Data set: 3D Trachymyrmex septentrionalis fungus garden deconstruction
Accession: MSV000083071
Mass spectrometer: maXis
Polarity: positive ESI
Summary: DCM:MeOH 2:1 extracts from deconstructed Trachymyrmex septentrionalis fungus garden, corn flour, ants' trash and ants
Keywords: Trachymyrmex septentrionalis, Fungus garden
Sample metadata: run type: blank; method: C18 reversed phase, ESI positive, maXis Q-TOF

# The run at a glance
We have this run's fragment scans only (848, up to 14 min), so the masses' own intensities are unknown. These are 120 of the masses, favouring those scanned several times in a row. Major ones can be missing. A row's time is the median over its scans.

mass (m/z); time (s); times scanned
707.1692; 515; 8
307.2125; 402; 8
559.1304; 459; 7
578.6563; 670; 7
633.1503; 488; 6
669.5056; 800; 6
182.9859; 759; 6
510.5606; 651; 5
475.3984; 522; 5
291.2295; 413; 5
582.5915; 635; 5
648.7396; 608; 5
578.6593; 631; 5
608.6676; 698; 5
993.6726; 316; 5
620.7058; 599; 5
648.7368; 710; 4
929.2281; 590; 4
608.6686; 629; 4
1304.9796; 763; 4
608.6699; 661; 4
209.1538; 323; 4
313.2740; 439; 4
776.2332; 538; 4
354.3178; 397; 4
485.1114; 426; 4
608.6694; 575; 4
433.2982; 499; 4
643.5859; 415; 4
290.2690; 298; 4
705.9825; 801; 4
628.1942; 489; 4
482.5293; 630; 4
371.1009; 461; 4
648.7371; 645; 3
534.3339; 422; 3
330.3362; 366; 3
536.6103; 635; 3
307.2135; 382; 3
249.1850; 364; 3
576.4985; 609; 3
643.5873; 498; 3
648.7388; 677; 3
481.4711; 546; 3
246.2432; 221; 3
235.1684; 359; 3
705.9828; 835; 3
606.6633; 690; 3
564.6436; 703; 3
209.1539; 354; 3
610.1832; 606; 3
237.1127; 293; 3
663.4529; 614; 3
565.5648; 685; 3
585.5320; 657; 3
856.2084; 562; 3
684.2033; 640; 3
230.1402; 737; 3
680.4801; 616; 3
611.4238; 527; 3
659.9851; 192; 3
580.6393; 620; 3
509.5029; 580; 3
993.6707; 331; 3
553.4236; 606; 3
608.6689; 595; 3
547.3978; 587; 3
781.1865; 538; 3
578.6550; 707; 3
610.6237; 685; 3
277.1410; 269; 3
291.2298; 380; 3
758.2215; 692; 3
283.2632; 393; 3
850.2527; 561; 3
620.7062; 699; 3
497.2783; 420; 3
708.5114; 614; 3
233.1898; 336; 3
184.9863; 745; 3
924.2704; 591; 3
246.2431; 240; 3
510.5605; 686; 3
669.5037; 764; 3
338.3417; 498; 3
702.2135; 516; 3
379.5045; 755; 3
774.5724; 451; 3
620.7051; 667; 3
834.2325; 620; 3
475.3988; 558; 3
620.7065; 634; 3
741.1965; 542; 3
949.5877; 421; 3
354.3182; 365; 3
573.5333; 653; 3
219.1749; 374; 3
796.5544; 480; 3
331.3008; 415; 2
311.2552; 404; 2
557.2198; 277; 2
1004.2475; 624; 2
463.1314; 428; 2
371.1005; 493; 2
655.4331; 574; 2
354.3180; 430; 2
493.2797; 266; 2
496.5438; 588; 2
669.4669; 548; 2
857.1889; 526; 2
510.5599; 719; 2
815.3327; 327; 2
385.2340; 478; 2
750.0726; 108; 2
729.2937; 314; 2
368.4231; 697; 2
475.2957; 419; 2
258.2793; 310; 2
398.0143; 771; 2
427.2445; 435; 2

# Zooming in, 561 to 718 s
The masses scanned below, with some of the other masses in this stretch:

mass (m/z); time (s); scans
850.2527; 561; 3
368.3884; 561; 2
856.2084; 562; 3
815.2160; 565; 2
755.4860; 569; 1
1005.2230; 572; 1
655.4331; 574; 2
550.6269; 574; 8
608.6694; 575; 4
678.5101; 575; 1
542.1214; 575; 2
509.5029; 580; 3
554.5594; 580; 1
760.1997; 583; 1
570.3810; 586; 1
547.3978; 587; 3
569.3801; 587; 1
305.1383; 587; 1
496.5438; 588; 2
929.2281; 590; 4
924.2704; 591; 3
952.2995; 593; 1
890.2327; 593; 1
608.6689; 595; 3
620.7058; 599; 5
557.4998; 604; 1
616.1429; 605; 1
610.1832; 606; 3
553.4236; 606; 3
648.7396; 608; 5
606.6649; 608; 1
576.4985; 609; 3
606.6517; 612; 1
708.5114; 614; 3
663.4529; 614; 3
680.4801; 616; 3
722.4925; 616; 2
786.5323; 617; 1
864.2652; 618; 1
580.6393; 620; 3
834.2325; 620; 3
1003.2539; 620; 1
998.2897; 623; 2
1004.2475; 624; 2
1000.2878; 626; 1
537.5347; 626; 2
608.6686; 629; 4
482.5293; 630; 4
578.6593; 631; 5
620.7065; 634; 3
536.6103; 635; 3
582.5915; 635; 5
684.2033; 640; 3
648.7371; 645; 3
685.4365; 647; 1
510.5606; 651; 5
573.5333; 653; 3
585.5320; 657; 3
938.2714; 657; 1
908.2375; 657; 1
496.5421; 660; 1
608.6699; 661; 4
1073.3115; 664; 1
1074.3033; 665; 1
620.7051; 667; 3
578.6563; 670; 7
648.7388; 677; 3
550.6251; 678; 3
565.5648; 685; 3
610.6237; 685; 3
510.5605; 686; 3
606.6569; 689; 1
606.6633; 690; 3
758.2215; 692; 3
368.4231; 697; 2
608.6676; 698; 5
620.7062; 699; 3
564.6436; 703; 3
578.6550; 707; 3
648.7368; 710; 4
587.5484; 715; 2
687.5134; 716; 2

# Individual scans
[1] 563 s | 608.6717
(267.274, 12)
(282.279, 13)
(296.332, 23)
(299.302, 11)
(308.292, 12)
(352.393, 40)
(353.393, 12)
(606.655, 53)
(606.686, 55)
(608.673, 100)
Tentative composition C41H86NO+. A better scan would help confirm this.

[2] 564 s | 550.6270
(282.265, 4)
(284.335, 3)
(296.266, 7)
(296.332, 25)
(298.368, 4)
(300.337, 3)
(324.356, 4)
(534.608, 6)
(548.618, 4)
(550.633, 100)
Tentative composition C38H80N+.

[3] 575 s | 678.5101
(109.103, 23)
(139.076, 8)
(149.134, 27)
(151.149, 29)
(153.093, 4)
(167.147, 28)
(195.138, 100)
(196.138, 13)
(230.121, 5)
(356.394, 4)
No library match. Formula: undetermined. Low-mass fragments fit 151.149 C11H19+, 149.134 C11H17+.

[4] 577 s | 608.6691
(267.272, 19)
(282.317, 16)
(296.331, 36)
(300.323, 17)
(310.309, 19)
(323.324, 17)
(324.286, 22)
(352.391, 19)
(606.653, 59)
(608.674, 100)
Tentative composition C41H86NO+.

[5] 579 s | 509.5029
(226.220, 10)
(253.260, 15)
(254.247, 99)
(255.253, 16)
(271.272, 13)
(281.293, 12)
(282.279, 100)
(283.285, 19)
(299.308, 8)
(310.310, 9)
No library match. Formula candidates: C32H65N2O2+, score 0.36.

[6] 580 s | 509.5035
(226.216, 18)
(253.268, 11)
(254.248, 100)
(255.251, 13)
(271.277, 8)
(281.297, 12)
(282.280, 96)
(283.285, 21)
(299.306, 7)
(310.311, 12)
[M+H]+ of C32H64N2O2; a weak lead is N-[2-(tetradecanoylamino)ethyl]hexadecanamide, CCCCCCCCCCCCCCCC(=O)NCCNC(=O)CCCCCCCCCCCCC or something close to it.
Peaks:
  226.216: C14H28NO+
  254.248: C16H32NO+
  271.277: C16H35N2O+
  281.297: C18H37N2+
  282.280: C18H36NO+
  299.306: C18H39N2O+
  310.311: C20H40NO+

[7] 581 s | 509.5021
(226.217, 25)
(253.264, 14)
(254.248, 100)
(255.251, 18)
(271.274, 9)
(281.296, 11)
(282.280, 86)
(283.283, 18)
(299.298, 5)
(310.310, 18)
[M+H]+ of C32H64N2O2; a weak lead is N-[2-(tetradecanoylamino)ethyl]hexadecanamide, CCCCCCCCCCCCCCCC(=O)NCCNC(=O)CCCCCCCCCCCCC or something close to it.
Peaks:
  226.217: C14H28NO+
  253.264: C16H33N2+
  254.248: C16H32NO+
  271.274: C16H35N2O+
  281.296: C18H37N2+
  282.280: C18H36NO+
  310.310: C20H40NO+

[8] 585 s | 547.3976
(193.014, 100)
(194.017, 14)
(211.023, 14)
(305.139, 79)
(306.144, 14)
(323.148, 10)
C33H55O6+; most likely C33H54O6 as [M+H]+. No structure assigned.
Peaks:
  193.014: C9H5O5+
  211.023: C9H7O6+
  305.139: C17H21O5+
Structure candidates for C33H54O6 [M+H]+, most likely first:
  Tris(2-ethylhexyl)trimellitate, CCCCC(CC)COC(=O)c1ccc(C(=O)OCC(CC)CCCC)c(C(=O)OCC(CC)CCCC)c1: 0.27
  trioctyl benzene-1,2,4-tricarboxylate, CCCCCCCCOC(=O)c1ccc(C(=O)OCCCCCCCC)c(C(=O)OCCCCCCCC)c1: 0.19
  tris(6-methylheptyl) benzene-1,2,4-tricarboxylate, CC(C)CCCCCOC(=O)c1ccc(C(=O)OCCCCCC(C)C)c(C(=O)OCCCCCC(C)C)c1: 0.05
  trioctan-2-yl benzene-1,2,4-tricarboxylate, CCCCCCC(C)OC(=O)c1ccc(C(=O)OC(C)CCCCCC)c(C(=O)OC(C)CCCCCC)c1: 0.04
  none of these: 0.45

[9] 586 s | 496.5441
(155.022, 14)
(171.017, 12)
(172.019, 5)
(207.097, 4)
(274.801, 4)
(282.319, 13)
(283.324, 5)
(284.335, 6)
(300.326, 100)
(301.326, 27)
Composition C33H70NO+; not identified further. A better scan would help confirm this.
Peaks:
  300.326: C19H42NO+

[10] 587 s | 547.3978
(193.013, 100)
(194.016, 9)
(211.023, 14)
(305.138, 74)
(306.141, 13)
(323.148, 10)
C33H55O6+; most likely C33H54O6 as [M+H]+. No structure assigned. Class: Benzene and substituted derivatives.
Peaks:
  193.013: C9H5O5+
  211.023: C9H7O6+
  305.138: C17H21O5+
Structure candidates for C33H54O6 [M+H]+, most likely first:
  Tris(2-ethylhexyl)trimellitate, CCCCC(CC)COC(=O)c1ccc(C(=O)OCC(CC)CCCC)c(C(=O)OCC(CC)CCCC)c1: 0.27
  trioctyl benzene-1,2,4-tricarboxylate, CCCCCCCCOC(=O)c1ccc(C(=O)OCCCCCCCC)c(C(=O)OCCCCCCCC)c1: 0.19
  tris(6-methylheptyl) benzene-1,2,4-tricarboxylate, CC(C)CCCCCOC(=O)c1ccc(C(=O)OCCCCCC(C)C)c(C(=O)OCCCCCC(C)C)c1: 0.05
  trioctan-2-yl benzene-1,2,4-tricarboxylate, CCCCCCC(C)OC(=O)c1ccc(C(=O)OC(C)CCCCCC)c(C(=O)OC(C)CCCCCC)c1: 0.04
  none of these: 0.45

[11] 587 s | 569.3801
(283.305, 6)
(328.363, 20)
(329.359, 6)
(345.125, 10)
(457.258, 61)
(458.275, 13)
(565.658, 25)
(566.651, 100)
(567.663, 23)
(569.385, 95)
Comes out with scan 8, and the two masses fit one molecule, C33H54O6, as [M+H]+ there and [M+Na]+ here. That would make the ion C33H54NaO6+.

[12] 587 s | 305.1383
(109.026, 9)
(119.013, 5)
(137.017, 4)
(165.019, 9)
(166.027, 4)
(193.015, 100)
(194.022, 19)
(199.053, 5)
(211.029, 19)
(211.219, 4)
Tentative composition C17H21O5+.
Peaks:
  165.019: C8H5O4+
  193.015: C9H5O5+
  194.022: C9H6O5+•

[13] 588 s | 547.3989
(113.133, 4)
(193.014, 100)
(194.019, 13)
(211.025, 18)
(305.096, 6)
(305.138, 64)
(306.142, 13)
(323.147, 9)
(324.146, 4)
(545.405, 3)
C33H55O6+; most likely C33H54O6 as [M+H]+. No structure assigned.
Peaks:
  113.133: C8H17+
  193.014: C9H5O5+
  211.025: C9H7O6+
  305.138: C17H21O5+
Structure candidates for C33H54O6 [M+H]+, most likely first:
  Tris(2-ethylhexyl)trimellitate, CCCCC(CC)COC(=O)c1ccc(C(=O)OCC(CC)CCCC)c(C(=O)OCC(CC)CCCC)c1: 0.27
  trioctyl benzene-1,2,4-tricarboxylate, CCCCCCCCOC(=O)c1ccc(C(=O)OCCCCCCCC)c(C(=O)OCCCCCCCC)c1: 0.19
  tris(6-methylheptyl) benzene-1,2,4-tricarboxylate, CC(C)CCCCCOC(=O)c1ccc(C(=O)OCCCCCC(C)C)c(C(=O)OCCCCCC(C)C)c1: 0.05
  trioctan-2-yl benzene-1,2,4-tricarboxylate, CCCCCCC(C)OC(=O)c1ccc(C(=O)OC(C)CCCCCC)c(C(=O)OC(C)CCCCCC)c1: 0.04
  none of these: 0.45

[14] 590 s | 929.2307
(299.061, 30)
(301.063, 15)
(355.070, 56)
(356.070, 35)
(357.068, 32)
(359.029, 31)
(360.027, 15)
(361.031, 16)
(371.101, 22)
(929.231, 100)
Likely siloxane background ion.

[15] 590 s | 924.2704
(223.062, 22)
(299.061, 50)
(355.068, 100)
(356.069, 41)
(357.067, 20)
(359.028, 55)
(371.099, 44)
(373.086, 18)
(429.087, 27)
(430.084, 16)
Likely siloxane background ion.

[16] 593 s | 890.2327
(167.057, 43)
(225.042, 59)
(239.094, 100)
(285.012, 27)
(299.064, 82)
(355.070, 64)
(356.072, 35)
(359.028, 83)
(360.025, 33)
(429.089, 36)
Likely siloxane background ion.

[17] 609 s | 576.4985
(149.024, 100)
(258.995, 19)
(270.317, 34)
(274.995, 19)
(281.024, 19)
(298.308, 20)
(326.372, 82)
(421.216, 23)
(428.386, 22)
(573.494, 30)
Tentative composition C36H66NO4+.

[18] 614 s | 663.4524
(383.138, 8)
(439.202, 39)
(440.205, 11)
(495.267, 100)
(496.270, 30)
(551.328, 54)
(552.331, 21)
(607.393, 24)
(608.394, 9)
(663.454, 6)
Neutral formula C42H63O4P ([M+H]+); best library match Tris(2,4-di-tert-butylphenyl)phosphate, SMILES CC(C)(C)c1ccc(OP(=O)(Oc2ccc(C(C)(C)C)cc2C(C)(C)C)Oc2ccc(C(C)(C)C)cc2C(C)(C)C)c(C(C)(C)C)c1.
Peaks:
  439.202: C26H32O4P+
  495.267: C30H40O4P+
  551.328: C34H48O4P+
  607.393: C38H56O4P+
  663.454: C42H64O4P+ (precursor)

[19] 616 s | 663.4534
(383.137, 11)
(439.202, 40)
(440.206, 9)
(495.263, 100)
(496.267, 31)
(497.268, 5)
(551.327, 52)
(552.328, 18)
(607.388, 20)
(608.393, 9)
Neutral formula C42H63O4P ([M+H]+); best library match Tris(2,4-di-tert-butylphenyl)phosphate, SMILES CC(C)(C)c1ccc(OP(=O)(Oc2ccc(C(C)(C)C)cc2C(C)(C)C)Oc2ccc(C(C)(C)C)cc2C(C)(C)C)c(C(C)(C)C)c1.
Peaks:
  439.202: C26H32O4P+
  551.327: C34H48O4P+

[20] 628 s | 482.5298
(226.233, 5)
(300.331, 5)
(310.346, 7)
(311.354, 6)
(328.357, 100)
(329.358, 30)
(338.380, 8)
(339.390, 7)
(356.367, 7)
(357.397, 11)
Composition C32H68NO+; not identified further.
Peaks:
  310.346: C21H44N+
  328.357: C21H46NO+
  338.380: C23H48N+

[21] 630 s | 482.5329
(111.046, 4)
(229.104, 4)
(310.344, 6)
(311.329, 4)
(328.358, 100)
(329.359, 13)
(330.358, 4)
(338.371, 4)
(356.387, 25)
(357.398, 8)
Composition C32H68NO+; not identified further. A better scan would help confirm this.
Peaks:
  328.358: C21H46NO+

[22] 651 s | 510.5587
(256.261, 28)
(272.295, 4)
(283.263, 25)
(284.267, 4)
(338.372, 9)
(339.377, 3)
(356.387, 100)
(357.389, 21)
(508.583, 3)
Tentative composition C34H72NO+. A better scan would help confirm this.

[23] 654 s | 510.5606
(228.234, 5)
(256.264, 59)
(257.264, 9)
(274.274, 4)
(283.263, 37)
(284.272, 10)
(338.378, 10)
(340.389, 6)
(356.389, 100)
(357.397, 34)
Tentative composition C34H72NO+.
Peaks:
  228.234: C14H30NO+
  256.264: C16H34NO+
  338.378: C23H48N+
  356.389: C23H50NO+

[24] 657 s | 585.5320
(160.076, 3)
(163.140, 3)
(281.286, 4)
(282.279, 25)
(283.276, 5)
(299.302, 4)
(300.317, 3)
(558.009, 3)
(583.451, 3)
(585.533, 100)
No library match. Formula candidates: C38H69N2O2+, score 0.10.

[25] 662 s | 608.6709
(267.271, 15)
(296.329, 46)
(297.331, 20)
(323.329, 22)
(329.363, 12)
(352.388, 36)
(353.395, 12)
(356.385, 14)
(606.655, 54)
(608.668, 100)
Tentative composition C41H86NO+.

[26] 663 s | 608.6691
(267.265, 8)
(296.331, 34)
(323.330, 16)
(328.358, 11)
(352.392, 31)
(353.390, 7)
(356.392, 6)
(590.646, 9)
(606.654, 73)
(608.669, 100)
Tentative composition C41H86NO+.

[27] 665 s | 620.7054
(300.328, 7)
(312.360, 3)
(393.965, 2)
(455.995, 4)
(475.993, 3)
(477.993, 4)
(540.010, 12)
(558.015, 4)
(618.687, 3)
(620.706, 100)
Tentative composition C43H90N+.

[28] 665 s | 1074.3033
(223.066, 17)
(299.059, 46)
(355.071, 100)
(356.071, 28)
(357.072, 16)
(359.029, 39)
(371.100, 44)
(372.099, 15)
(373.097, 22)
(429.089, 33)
Likely siloxane background ion.

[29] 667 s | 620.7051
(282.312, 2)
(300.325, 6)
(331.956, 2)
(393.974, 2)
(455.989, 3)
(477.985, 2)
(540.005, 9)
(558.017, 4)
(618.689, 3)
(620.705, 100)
Likely inorganic or metal-containing ion. A better scan would help confirm this.

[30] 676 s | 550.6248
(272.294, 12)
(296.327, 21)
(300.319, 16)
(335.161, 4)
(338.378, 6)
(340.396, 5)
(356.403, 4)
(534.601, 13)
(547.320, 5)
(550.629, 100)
Tentative composition C38H80N+. A better scan would help confirm this.

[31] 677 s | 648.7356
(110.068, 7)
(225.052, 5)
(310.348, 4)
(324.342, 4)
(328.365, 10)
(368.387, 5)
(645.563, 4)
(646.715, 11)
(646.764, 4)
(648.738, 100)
Tentative composition C45H94N+.

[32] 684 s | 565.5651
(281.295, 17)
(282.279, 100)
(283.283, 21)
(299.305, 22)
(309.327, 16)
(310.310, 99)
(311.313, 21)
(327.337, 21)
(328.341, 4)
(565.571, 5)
Likely N-[2-(hexadecanoylamino)ethyl]octadecanamide, CCCCCCCCCCCCCCCCCC(=O)NCCNC(=O)CCCCCCCCCCCCCCC or a close isomer (C36H72N2O2, [M+H]+).
Peaks:
  281.295: C18H37N2+
  282.279: C18H36NO+
  299.305: C18H39N2O+
  309.327: C20H41N2+
  310.310: C20H40NO+
  327.337: C20H43N2O+
  565.571: C36H73N2O2+ (precursor)

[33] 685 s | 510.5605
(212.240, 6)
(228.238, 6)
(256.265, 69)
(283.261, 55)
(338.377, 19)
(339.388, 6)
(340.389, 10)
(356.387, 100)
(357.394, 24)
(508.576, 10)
Tentative composition C34H72NO+. A better scan would help confirm this.

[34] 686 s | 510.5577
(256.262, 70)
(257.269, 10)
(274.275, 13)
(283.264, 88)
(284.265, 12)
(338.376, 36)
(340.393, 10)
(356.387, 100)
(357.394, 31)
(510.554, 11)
Tentative composition C34H72NO+. A better scan would help confirm this.

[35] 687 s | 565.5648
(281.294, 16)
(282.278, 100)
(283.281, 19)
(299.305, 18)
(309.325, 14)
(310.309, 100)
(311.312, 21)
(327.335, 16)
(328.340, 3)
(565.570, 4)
Tentative composition C36H73N2O2+. This spectrum alone may not be enough to confirm it.

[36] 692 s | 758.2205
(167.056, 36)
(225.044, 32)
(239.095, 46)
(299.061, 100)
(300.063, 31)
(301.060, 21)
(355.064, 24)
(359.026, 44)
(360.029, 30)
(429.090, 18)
Likely siloxane background ion. A better scan would help confirm this.

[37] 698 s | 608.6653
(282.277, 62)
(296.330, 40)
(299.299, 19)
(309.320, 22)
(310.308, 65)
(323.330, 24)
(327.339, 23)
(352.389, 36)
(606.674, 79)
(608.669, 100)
Tentative composition C41H86NO+. A better scan would help confirm this.

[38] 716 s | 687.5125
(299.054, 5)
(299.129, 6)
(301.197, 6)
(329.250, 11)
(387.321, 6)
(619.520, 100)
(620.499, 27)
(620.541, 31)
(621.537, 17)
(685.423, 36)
Likely inorganic or metal-containing ion. A better scan would help confirm this.

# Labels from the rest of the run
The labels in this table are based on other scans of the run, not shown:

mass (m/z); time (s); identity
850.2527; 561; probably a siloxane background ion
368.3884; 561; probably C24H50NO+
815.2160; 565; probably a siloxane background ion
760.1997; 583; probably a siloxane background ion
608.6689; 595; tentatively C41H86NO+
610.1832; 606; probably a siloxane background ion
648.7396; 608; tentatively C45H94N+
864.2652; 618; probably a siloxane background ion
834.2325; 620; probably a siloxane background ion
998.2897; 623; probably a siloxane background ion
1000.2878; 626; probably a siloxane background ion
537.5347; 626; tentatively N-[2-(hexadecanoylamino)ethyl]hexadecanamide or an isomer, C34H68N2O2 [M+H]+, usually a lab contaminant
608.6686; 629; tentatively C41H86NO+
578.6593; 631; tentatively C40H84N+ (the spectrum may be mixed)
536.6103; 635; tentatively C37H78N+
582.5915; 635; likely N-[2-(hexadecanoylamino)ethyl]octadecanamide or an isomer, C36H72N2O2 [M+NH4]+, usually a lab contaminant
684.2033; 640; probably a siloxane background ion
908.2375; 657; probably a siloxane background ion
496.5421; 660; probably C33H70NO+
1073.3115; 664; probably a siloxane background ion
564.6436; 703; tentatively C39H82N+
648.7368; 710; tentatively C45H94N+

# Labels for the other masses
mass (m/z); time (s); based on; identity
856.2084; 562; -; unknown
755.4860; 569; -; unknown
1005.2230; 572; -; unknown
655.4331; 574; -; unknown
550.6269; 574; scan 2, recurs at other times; tentatively C38H80N+ (perhaps background, or a peak's tail)
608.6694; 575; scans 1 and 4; tentatively C41H86NO+
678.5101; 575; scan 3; unknown
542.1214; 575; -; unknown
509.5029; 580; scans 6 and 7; tentatively N-[2-(tetradecanoylamino)ethyl]hexadecanamide or an isomer, C32H64N2O2 [M+H]+, usually a lab contaminant
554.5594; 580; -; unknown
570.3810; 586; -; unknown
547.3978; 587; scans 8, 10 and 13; probably C33H54O6 [M+H]+
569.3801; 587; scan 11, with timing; probably [M+Na]+ of the molecule that gives 547.3978 (C33H54O6)
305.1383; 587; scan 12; tentatively C17H21O5+
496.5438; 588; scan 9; probably C33H70NO+
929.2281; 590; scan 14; probably a siloxane background ion
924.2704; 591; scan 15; probably a siloxane background ion
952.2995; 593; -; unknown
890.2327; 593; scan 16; probably a siloxane background ion
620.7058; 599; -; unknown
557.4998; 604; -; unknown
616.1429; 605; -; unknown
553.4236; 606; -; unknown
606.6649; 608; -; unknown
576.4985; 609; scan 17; tentatively C36H66NO4+
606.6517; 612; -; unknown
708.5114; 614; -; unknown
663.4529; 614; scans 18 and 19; putatively Tris(2,4-di-tert-butylphenyl)phosphate, C42H63O4P [M+H]+, usually a lab contaminant
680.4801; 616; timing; probably [M+NH4]+ of the molecule that gives 663.4529 (putatively Tris(2,4-di-tert-butylphenyl)phosphate), usually a lab contaminant
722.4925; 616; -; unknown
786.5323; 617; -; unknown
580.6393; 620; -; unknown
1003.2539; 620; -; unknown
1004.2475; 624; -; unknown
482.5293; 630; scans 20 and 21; C32H68NO+
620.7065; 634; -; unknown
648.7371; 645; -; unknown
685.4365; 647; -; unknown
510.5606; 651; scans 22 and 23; tentatively C34H72NO+
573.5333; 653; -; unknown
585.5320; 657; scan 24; unknown
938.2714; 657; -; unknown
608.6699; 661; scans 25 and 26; tentatively C41H86NO+
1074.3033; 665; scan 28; probably a siloxane background ion
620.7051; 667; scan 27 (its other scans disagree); tentatively C43H90N+
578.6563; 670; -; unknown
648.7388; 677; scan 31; tentatively C45H94N+
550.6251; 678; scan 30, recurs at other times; tentatively C38H80N+ (perhaps background, or a peak's tail)
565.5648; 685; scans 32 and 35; likely N-[2-(hexadecanoylamino)ethyl]octadecanamide or an isomer, C36H72N2O2 [M+H]+, usually a lab contaminant
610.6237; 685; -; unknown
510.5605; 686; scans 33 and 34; tentatively C34H72NO+
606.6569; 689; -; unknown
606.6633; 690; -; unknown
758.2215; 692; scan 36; probably a siloxane background ion
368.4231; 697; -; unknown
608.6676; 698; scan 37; tentatively C41H86NO+
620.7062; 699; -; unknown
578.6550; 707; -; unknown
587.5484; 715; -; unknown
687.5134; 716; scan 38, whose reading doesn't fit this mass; unknown

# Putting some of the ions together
- At 587 s, 2 masses probably come from one molecule, C33H54O6: 547.3978 [M+H]+ and 569.3801 [M+Na]+.
- At 614 s, 2 masses probably come from one molecule, putatively Tris(2,4-di-tert-butylphenyl)phosphate (C42H63O4P), usually a lab contaminant: 663.4529 [M+H]+ and 680.4801 [M+NH4]+.